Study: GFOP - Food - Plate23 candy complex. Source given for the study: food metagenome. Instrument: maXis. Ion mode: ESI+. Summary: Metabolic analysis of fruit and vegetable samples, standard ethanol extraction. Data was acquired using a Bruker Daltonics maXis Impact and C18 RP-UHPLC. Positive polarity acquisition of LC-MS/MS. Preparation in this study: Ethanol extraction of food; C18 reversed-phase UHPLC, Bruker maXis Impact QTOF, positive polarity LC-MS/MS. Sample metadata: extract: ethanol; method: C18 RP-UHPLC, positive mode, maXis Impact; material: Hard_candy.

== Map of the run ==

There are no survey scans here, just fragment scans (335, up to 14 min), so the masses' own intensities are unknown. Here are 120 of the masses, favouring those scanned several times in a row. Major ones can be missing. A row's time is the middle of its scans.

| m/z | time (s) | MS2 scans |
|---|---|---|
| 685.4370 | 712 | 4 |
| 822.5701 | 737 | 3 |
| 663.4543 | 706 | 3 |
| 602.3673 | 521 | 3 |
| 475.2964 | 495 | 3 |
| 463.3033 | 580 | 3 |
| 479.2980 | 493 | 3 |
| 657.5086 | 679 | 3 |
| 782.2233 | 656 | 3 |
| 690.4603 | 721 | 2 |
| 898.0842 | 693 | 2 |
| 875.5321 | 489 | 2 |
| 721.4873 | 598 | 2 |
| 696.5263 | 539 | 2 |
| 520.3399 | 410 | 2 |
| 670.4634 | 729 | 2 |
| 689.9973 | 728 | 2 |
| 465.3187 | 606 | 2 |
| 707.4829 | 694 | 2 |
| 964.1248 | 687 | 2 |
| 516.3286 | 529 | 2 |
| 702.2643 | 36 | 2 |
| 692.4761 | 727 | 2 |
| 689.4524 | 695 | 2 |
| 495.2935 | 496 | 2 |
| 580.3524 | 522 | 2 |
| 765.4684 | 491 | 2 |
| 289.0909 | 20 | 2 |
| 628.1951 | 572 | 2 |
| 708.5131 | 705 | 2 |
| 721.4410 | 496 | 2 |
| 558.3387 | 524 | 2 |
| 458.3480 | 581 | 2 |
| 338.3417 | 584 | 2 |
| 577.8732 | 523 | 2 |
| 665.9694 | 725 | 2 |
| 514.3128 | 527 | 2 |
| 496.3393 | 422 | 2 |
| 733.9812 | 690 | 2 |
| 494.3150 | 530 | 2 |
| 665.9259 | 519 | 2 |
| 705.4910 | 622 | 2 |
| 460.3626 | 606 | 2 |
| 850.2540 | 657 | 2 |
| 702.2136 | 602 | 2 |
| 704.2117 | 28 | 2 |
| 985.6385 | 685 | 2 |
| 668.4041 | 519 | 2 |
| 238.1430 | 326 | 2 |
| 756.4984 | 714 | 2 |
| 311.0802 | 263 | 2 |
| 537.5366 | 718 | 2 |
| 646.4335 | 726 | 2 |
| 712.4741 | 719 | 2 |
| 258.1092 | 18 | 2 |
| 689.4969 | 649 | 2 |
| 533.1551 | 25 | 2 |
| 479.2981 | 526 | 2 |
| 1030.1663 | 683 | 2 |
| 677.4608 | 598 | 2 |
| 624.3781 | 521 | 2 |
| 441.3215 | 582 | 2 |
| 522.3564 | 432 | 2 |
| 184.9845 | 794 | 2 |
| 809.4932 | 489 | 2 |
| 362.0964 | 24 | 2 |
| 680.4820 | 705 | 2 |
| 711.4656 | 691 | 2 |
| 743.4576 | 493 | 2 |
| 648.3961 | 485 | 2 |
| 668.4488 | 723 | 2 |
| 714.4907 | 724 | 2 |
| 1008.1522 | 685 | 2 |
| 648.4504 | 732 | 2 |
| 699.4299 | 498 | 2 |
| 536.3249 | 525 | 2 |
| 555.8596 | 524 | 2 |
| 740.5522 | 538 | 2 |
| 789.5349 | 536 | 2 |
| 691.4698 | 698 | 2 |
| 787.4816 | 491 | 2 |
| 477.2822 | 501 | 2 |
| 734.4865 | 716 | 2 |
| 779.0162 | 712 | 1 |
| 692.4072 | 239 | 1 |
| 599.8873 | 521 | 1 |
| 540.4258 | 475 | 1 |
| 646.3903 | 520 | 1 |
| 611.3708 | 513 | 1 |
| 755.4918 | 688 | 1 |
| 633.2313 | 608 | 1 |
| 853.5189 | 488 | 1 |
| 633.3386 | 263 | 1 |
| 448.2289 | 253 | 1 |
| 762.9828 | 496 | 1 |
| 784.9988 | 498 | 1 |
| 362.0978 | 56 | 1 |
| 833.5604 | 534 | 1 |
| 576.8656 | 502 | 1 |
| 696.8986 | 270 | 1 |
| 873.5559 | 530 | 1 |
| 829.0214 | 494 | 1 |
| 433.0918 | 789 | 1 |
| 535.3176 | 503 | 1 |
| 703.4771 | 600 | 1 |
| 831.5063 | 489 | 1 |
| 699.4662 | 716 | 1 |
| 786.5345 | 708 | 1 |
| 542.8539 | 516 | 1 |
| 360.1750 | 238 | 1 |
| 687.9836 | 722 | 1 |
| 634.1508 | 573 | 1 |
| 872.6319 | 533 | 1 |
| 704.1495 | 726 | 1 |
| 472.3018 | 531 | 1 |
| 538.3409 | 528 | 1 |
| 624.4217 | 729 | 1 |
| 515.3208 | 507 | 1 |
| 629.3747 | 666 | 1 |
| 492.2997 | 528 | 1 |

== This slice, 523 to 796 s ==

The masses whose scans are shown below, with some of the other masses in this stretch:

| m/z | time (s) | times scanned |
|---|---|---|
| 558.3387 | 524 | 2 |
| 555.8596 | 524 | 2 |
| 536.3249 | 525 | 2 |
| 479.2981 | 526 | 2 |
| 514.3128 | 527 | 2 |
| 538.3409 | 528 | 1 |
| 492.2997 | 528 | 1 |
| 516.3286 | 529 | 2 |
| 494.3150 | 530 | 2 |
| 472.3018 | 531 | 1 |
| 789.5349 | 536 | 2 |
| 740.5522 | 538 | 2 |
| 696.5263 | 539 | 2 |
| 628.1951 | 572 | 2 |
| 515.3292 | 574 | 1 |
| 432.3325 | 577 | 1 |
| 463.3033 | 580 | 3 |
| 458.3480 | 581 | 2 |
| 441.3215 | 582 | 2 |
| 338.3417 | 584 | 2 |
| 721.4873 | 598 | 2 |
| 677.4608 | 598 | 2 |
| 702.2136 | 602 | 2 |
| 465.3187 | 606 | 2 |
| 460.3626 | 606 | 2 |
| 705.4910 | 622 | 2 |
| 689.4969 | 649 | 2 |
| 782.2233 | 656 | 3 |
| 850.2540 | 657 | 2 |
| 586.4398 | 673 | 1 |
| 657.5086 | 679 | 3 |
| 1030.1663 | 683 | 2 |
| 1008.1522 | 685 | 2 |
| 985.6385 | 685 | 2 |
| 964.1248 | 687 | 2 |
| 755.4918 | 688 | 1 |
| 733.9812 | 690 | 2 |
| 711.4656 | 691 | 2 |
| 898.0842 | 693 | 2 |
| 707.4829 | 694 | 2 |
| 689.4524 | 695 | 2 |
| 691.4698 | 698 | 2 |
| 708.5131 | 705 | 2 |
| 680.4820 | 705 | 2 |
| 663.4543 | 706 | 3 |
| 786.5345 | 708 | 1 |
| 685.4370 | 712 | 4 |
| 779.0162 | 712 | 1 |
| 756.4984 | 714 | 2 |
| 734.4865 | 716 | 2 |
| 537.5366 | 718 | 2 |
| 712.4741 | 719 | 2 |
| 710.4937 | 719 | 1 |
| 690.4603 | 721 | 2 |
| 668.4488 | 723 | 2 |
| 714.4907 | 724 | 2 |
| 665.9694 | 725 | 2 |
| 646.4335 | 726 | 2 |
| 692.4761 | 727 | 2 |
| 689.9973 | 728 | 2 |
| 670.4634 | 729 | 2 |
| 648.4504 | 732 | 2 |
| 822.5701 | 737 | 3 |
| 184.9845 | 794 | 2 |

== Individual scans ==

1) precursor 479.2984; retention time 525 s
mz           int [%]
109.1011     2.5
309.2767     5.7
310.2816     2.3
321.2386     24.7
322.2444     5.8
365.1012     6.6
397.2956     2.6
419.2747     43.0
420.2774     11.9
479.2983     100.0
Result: Mass differences fit C2H4O2 to 419.2747. Fragments with one fitting formula: 109.1011 C8H13+.

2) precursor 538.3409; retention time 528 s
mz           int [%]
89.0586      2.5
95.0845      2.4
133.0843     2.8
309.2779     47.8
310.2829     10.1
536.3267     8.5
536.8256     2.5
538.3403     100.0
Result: Fragments with one fitting formula: 95.0845 C7H11+, 89.0586 C4H9O2+.

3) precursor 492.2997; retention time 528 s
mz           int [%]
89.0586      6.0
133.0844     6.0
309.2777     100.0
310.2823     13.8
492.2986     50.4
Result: Fragments with one fitting formula: 89.0586 C4H9O2+. Ranked ion formulas (unconfirmed): C24H46NO7S+, score 0.32.

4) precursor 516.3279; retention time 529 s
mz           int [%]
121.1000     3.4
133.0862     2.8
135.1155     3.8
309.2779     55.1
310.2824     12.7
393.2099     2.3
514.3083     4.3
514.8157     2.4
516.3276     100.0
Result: Fragments with one fitting formula: 135.1155 C10H15+, 121.1000 C9H13+.

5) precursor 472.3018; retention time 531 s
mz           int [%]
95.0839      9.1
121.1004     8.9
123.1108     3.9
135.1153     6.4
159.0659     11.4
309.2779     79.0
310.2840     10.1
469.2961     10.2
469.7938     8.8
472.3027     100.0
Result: Fragments with one fitting formula: 135.1153 C10H15+, 121.1004 C9H13+, 95.0839 C7H11+.

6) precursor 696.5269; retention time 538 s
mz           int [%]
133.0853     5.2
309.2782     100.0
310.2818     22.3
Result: Composition C36H74NO11+; not identified further. This scan alone may not settle the call.

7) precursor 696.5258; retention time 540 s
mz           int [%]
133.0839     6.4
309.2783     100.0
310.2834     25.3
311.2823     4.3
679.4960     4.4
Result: Composition C36H74NO11+; not identified further.

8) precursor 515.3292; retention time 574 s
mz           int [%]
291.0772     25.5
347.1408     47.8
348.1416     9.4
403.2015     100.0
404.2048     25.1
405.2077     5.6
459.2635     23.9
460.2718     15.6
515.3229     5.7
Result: Likely formula C31H47O4P ([M+H]+, ion C31H48O4P+).
Peak assignments: 403.2015 C23H32O4P+; 459.2635 C27H40O4P+ (loss of C4H8); 460.2718 C27H41O4P+•; 515.3229 precursor
Chance of each structure for C31H47O4P [M+H]+: 0.06 CC(=O)CP(=O)(Oc1ccc(C(C)(C)C)cc1C(C)(C)C)Oc1ccc(C(C)(C)C)cc1C(C)(C)C (in silico); 0.06 CC(C)(C)c1cc2c(c(C(C)(C)C)c1)OP(=O)(O)Oc1c(cc(C(C)(C)C)cc1C(C)(C)C)CCC2; 0.88 not listed

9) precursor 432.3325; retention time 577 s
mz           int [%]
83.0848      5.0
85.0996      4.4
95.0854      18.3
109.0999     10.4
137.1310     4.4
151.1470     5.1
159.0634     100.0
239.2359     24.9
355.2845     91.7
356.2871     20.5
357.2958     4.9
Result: Tentative composition C23H46NO6+.
Peak assignments: 83.0848 C6H11+; 85.0996 C6H13+; 95.0854 C7H11+; 109.0999 C8H13+; 137.1310 C10H17+; 151.1470 C11H19+; 159.0634 C7H11O4+; 239.2359 C16H31O+; 357.2958 C21H41O4+ (loss of C2H5NO2)

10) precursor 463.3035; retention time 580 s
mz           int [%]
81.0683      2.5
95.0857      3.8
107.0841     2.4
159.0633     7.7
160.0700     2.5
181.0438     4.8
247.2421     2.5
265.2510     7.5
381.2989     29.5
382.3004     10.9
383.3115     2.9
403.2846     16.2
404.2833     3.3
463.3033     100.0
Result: Fragments with one fitting formula: 107.0841 C8H11+, 81.0683 C6H9+.

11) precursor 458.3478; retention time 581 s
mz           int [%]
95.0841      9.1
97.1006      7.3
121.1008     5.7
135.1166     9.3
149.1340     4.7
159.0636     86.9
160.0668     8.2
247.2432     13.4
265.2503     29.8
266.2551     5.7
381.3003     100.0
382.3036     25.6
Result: Composition C25H48NO6+; not identified further.

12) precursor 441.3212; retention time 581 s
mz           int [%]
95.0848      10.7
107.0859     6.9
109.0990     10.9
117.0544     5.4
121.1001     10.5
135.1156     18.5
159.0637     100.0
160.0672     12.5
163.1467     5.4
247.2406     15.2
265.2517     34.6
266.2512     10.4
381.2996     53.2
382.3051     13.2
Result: Likely formula C25H44O6 ([M+H]+, ion C25H45O6+). Likely class: Glycerolipids.
Peak assignments: 95.0848 C7H11+; 117.0544 C5H9O3+; 121.1001 C9H13+; 135.1156 C10H15+; 159.0637 C7H11O4+; 163.1467 C12H19+; 247.2406 C18H31+; 265.2517 C18H33O+

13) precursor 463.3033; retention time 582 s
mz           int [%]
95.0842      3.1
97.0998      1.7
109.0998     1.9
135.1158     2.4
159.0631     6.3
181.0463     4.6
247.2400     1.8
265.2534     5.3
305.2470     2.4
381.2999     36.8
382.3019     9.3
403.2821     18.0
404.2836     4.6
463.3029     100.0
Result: Elutes with scan 12, and together they fit one molecule, C25H44O6, as [M+H]+ there and [M+Na]+ here. Without that clue: Fragments with one fitting formula: 135.1158 C10H15+, 109.0998 C8H13+, 95.0842 C7H11+.

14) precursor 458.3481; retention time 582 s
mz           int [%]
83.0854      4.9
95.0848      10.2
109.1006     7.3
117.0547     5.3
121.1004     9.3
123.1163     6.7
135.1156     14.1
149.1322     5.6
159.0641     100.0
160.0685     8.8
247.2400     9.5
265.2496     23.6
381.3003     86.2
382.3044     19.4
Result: Elutes with scan 12, and the two masses fit one molecule, C25H44O6, as [M+H]+ there and [M+NH4]+ here. So this ion is probably C25H48NO6+.
Peak assignments: 83.0854 C6H11+; 95.0848 C7H11+; 109.1006 C8H13+; 121.1004 C9H13+; 123.1163 C9H15+; 135.1156 C10H15+; 159.0641 C7H11O4+; 247.2400 C18H31+; 265.2496 C18H33O+

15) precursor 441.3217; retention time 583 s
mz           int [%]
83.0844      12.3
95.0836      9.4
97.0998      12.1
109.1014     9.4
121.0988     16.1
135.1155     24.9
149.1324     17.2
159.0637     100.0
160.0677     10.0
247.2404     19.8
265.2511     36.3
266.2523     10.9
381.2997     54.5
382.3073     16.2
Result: Composition C25H45O6+; not identified further. This ion alone may not settle the call.
Peak assignments: 83.0844 C6H11+; 97.0998 C7H13+; 135.1155 C10H15+; 159.0637 C7H11O4+; 247.2404 C18H31+; 265.2511 C18H33O+

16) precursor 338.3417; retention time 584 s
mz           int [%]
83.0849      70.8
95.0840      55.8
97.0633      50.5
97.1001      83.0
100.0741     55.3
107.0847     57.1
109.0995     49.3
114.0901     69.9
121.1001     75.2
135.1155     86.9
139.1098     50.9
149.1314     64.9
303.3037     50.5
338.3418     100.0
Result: FA 22:1 amide, C22H43NO, [M+H]+ (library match). Class: fatty acid amide.
Peak assignments: 83.0849 C6H11+; 95.0840 C7H11+; 97.0633 C6H9O+; 97.1001 C7H13+; 100.0741 C5H10NO+; 107.0847 C8H11+; 109.0995 C8H13+; 114.0901 C6H12NO+; 121.1001 C9H13+; 135.1155 C10H15+; 139.1098 C9H15O+; 149.1314 C11H17+; 303.3037 C22H39+ (loss of H2O + NH3); 338.3418 precursor

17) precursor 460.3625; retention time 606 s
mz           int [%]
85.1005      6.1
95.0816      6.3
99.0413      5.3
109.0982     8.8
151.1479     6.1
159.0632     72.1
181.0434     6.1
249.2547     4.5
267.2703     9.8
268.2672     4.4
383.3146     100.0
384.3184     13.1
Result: Composition C25H50NO6+; not identified further. This scan alone may not settle the call.

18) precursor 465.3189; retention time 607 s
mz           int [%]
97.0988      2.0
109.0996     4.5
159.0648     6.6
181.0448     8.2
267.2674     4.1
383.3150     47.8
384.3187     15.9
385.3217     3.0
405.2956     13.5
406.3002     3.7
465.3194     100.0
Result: Mass differences fit C2H4O2 to 405.2956. Fragments with one fitting formula: 109.0996 C8H13+.

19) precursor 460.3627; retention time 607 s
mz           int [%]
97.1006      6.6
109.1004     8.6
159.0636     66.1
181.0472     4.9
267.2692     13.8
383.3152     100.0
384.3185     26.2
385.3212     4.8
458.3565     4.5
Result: Composition C25H50NO6+; not identified further.

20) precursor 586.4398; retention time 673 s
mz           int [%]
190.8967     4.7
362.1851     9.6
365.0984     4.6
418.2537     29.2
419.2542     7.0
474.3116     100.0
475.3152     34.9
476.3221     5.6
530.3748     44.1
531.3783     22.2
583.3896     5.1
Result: Likely formula C36H60NO3P ([M+H]+, ion C36H61NO3P+). Likely class: Benzene and substituted derivatives.
Peak assignments: 362.1851 C20H29NO3P+; 474.3116 C28H45NO3P+; 476.3221 C28H47NO3P+; 531.3783 C32H54NO3P+•
Chance of each structure for C36H60NO3P [M+H]+: 0.11 CCCCN(CCCC)P(=O)(Oc1ccc(C(C)(C)C)cc1C(C)(C)C)Oc1ccc(C(C)(C)C)cc1C(C)(C)C (in silico); 0.03 CC(C)(C)c1cc(C(C)(C)C)c(OP(N)(=O)Oc2c(C(C)(C)C)cc(C(C)(C)C)cc2C(C)(C)C)c(C(C)(C)C)c1 (in silico); 0.86 not listed

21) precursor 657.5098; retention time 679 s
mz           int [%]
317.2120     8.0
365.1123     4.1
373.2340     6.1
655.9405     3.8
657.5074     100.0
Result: Tentative composition C41H69O6+.

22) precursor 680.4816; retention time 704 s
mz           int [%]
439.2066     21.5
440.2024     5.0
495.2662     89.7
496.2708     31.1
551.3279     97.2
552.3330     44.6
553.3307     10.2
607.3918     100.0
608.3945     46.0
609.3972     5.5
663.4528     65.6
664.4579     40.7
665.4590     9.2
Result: Tentative composition C42H67NO4P+.

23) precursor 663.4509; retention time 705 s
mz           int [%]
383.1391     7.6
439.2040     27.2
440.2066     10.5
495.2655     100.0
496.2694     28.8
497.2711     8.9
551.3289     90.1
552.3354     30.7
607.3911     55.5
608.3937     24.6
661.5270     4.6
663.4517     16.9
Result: Tentative composition C42H64O4P+. This ion alone may not settle the call.

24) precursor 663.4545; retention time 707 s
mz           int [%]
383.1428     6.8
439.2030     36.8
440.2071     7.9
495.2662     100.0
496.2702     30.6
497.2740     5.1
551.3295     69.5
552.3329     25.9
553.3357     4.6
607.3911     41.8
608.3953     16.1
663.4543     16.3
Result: Composition C42H64O4P+; not identified further.

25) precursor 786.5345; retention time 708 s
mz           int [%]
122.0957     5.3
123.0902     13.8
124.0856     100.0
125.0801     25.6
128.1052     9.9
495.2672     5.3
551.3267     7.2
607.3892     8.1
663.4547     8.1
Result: Fragments with one fitting formula: 123.0902 C7H11N2+, 122.0957 C8H12N+.

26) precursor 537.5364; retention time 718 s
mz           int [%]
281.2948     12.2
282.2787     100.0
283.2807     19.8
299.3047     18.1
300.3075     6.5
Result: Tentative composition C34H69N2O2+. This scan alone may not settle the call.

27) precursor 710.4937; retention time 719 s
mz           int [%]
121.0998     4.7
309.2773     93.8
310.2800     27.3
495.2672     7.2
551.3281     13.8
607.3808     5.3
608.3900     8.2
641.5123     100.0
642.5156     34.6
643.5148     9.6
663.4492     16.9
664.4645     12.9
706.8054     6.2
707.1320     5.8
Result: Tentative composition C36H73NO10P+.

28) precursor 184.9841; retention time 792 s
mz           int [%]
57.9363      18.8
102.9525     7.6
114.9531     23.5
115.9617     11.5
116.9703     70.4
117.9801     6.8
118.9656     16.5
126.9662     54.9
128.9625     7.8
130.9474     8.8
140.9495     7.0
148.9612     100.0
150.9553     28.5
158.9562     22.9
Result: Likely inorganic or metal-containing ion.

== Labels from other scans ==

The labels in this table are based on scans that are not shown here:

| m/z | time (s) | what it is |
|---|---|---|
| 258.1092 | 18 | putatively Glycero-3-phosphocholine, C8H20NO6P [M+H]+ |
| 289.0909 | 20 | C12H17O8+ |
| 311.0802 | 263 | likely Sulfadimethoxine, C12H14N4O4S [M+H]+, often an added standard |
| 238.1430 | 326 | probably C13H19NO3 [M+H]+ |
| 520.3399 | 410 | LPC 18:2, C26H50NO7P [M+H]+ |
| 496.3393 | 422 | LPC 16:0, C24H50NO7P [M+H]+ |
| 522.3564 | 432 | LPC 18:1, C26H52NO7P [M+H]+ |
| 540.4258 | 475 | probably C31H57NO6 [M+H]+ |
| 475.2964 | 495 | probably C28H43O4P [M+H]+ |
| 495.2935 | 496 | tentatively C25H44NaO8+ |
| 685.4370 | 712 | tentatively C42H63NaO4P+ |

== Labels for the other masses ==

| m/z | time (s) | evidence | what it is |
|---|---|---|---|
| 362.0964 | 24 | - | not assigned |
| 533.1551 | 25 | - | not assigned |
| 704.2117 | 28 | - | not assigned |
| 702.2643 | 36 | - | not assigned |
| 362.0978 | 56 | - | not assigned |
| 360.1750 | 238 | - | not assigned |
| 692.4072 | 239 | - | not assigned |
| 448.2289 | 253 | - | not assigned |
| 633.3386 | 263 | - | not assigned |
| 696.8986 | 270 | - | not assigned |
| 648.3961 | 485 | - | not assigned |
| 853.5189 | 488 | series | likely an ethoxylated polymer, one of a series 44.026 Da apart in neutral mass |
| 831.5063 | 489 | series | likely an ethoxylated polymer, one of a series 44.026 Da apart in neutral mass |
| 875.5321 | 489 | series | likely an ethoxylated polymer, one of a series 44.026 Da apart in neutral mass |
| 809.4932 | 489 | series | likely an ethoxylated polymer, one of a series 44.026 Da apart in neutral mass |
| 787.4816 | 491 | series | likely an ethoxylated polymer, one of a series 44.026 Da apart in neutral mass |
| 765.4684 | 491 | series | likely an ethoxylated polymer, one of a series 44.026 Da apart in neutral mass |
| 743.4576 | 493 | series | likely an ethoxylated polymer, one of a series 44.026 Da apart in neutral mass |
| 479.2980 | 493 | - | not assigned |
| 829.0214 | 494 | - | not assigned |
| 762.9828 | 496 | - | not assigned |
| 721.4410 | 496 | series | likely an ethoxylated polymer, one of a series 44.026 Da apart in neutral mass |
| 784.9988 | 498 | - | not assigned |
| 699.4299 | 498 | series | likely an ethoxylated polymer, one of a series 44.026 Da apart in neutral mass |
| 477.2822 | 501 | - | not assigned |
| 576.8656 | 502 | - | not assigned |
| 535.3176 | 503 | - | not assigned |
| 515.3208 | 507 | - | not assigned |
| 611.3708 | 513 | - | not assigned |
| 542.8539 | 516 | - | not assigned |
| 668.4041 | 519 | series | likely an ethoxylated polymer, one of a series 44.026 Da apart in neutral mass |
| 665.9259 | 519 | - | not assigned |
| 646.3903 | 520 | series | likely an ethoxylated polymer, one of a series 44.026 Da apart in neutral mass |
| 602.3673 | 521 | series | likely an ethoxylated polymer, one of a series 44.026 Da apart in neutral mass |
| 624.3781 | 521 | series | likely an ethoxylated polymer, one of a series 44.026 Da apart in neutral mass |
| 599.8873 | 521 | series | likely an ethoxylated polymer, one of a series 44.026 Da apart in neutral mass |
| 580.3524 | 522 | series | likely an ethoxylated polymer, one of a series 44.026 Da apart in neutral mass |
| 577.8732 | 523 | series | likely an ethoxylated polymer, one of a series 44.026 Da apart in neutral mass |
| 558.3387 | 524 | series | likely an ethoxylated polymer, one of a series 44.026 Da apart in neutral mass |
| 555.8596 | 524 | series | likely an ethoxylated polymer, one of a series 44.026 Da apart in neutral mass |
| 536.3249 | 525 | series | likely an ethoxylated polymer, one of a series 44.026 Da apart in neutral mass |
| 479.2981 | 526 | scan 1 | not assigned |
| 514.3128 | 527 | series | likely an ethoxylated polymer, one of a series 44.026 Da apart in neutral mass |
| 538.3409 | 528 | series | likely an ethoxylated polymer, one of a series 44.026 Da apart in neutral mass |
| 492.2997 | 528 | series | likely an ethoxylated polymer, one of a series 44.026 Da apart in neutral mass |
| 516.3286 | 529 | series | likely an ethoxylated polymer, one of a series 44.026 Da apart in neutral mass |
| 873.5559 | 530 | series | likely an ethoxylated polymer, one of a series 44.026 Da apart in neutral mass |
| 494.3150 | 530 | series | likely an ethoxylated polymer, one of a series 44.026 Da apart in neutral mass |
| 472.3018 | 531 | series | likely an ethoxylated polymer, one of a series 44.026 Da apart in neutral mass |
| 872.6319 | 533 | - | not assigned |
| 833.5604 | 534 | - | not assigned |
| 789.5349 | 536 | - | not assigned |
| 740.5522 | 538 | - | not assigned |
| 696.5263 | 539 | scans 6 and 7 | probably C36H74NO11+ |
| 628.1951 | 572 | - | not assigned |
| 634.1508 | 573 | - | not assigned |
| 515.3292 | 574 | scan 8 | probably C31H47O4P [M+H]+ |
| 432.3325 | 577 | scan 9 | tentatively C23H46NO6+ |
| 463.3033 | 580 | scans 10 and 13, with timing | probably [M+Na]+ of the molecule that gives 441.3215 (C25H44O6) |
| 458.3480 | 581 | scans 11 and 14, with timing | probably [M+NH4]+ of the molecule that gives 441.3215 (C25H44O6) |
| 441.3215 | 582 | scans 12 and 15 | probably C25H44O6 [M+H]+ |
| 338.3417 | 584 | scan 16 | putatively FA 22:1 amide, C22H43NO [M+H]+, usually a lab contaminant |
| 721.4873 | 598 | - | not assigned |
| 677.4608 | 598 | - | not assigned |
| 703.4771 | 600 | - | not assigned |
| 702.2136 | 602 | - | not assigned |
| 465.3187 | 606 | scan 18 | not assigned |
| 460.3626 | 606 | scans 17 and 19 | probably C25H50NO6+ |
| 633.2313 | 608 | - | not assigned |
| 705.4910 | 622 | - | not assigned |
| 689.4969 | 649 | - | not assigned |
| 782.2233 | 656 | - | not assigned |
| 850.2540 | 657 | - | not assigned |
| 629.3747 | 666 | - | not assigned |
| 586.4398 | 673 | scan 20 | probably C36H60NO3P [M+H]+ |
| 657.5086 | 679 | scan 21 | tentatively C41H69O6+ |
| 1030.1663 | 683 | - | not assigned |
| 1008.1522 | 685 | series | likely an ethoxylated polymer, one of a series 44.026 Da apart in neutral mass |
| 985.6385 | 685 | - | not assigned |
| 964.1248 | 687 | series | likely an ethoxylated polymer, one of a series 44.026 Da apart in neutral mass |
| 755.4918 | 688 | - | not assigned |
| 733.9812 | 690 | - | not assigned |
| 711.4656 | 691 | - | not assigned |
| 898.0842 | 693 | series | likely an ethoxylated polymer, one of a series 44.026 Da apart in neutral mass |
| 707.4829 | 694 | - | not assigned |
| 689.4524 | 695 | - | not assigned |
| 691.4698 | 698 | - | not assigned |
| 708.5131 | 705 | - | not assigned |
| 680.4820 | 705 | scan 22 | tentatively C42H67NO4P+ |
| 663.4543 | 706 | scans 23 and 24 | tentatively C42H64O4P+ |
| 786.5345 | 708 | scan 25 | not assigned |
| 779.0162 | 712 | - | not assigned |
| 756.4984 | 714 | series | likely an ethoxylated polymer, one of a series 44.026 Da apart in neutral mass |
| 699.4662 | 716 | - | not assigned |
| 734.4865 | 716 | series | likely an ethoxylated polymer, one of a series 44.026 Da apart in neutral mass |
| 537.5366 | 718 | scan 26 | tentatively C34H69N2O2+ |
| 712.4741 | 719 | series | likely an ethoxylated polymer, one of a series 44.026 Da apart in neutral mass |
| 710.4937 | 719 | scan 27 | tentatively C36H73NO10P+ |
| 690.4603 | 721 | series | likely an ethoxylated polymer, one of a series 44.026 Da apart in neutral mass |
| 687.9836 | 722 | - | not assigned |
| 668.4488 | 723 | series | likely an ethoxylated polymer, one of a series 44.026 Da apart in neutral mass |
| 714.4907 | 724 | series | likely an ethoxylated polymer, one of a series 44.026 Da apart in neutral mass |
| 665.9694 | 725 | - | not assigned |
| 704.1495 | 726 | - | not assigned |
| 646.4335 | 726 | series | likely an ethoxylated polymer, one of a series 44.026 Da apart in neutral mass |
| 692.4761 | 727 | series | likely an ethoxylated polymer, one of a series 44.026 Da apart in neutral mass |
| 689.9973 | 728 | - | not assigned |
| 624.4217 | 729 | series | likely an ethoxylated polymer, one of a series 44.026 Da apart in neutral mass |
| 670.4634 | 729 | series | likely an ethoxylated polymer, one of a series 44.026 Da apart in neutral mass |
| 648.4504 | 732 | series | likely an ethoxylated polymer, one of a series 44.026 Da apart in neutral mass |
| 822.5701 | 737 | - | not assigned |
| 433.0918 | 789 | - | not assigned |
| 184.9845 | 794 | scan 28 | probably an inorganic or metal-containing ion |

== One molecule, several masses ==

- At 582 s, 3 masses probably come from one molecule, C25H44O6: 441.3215 [M+H]+, 463.3033 [M+Na]+ and 458.3480 [M+NH4]+.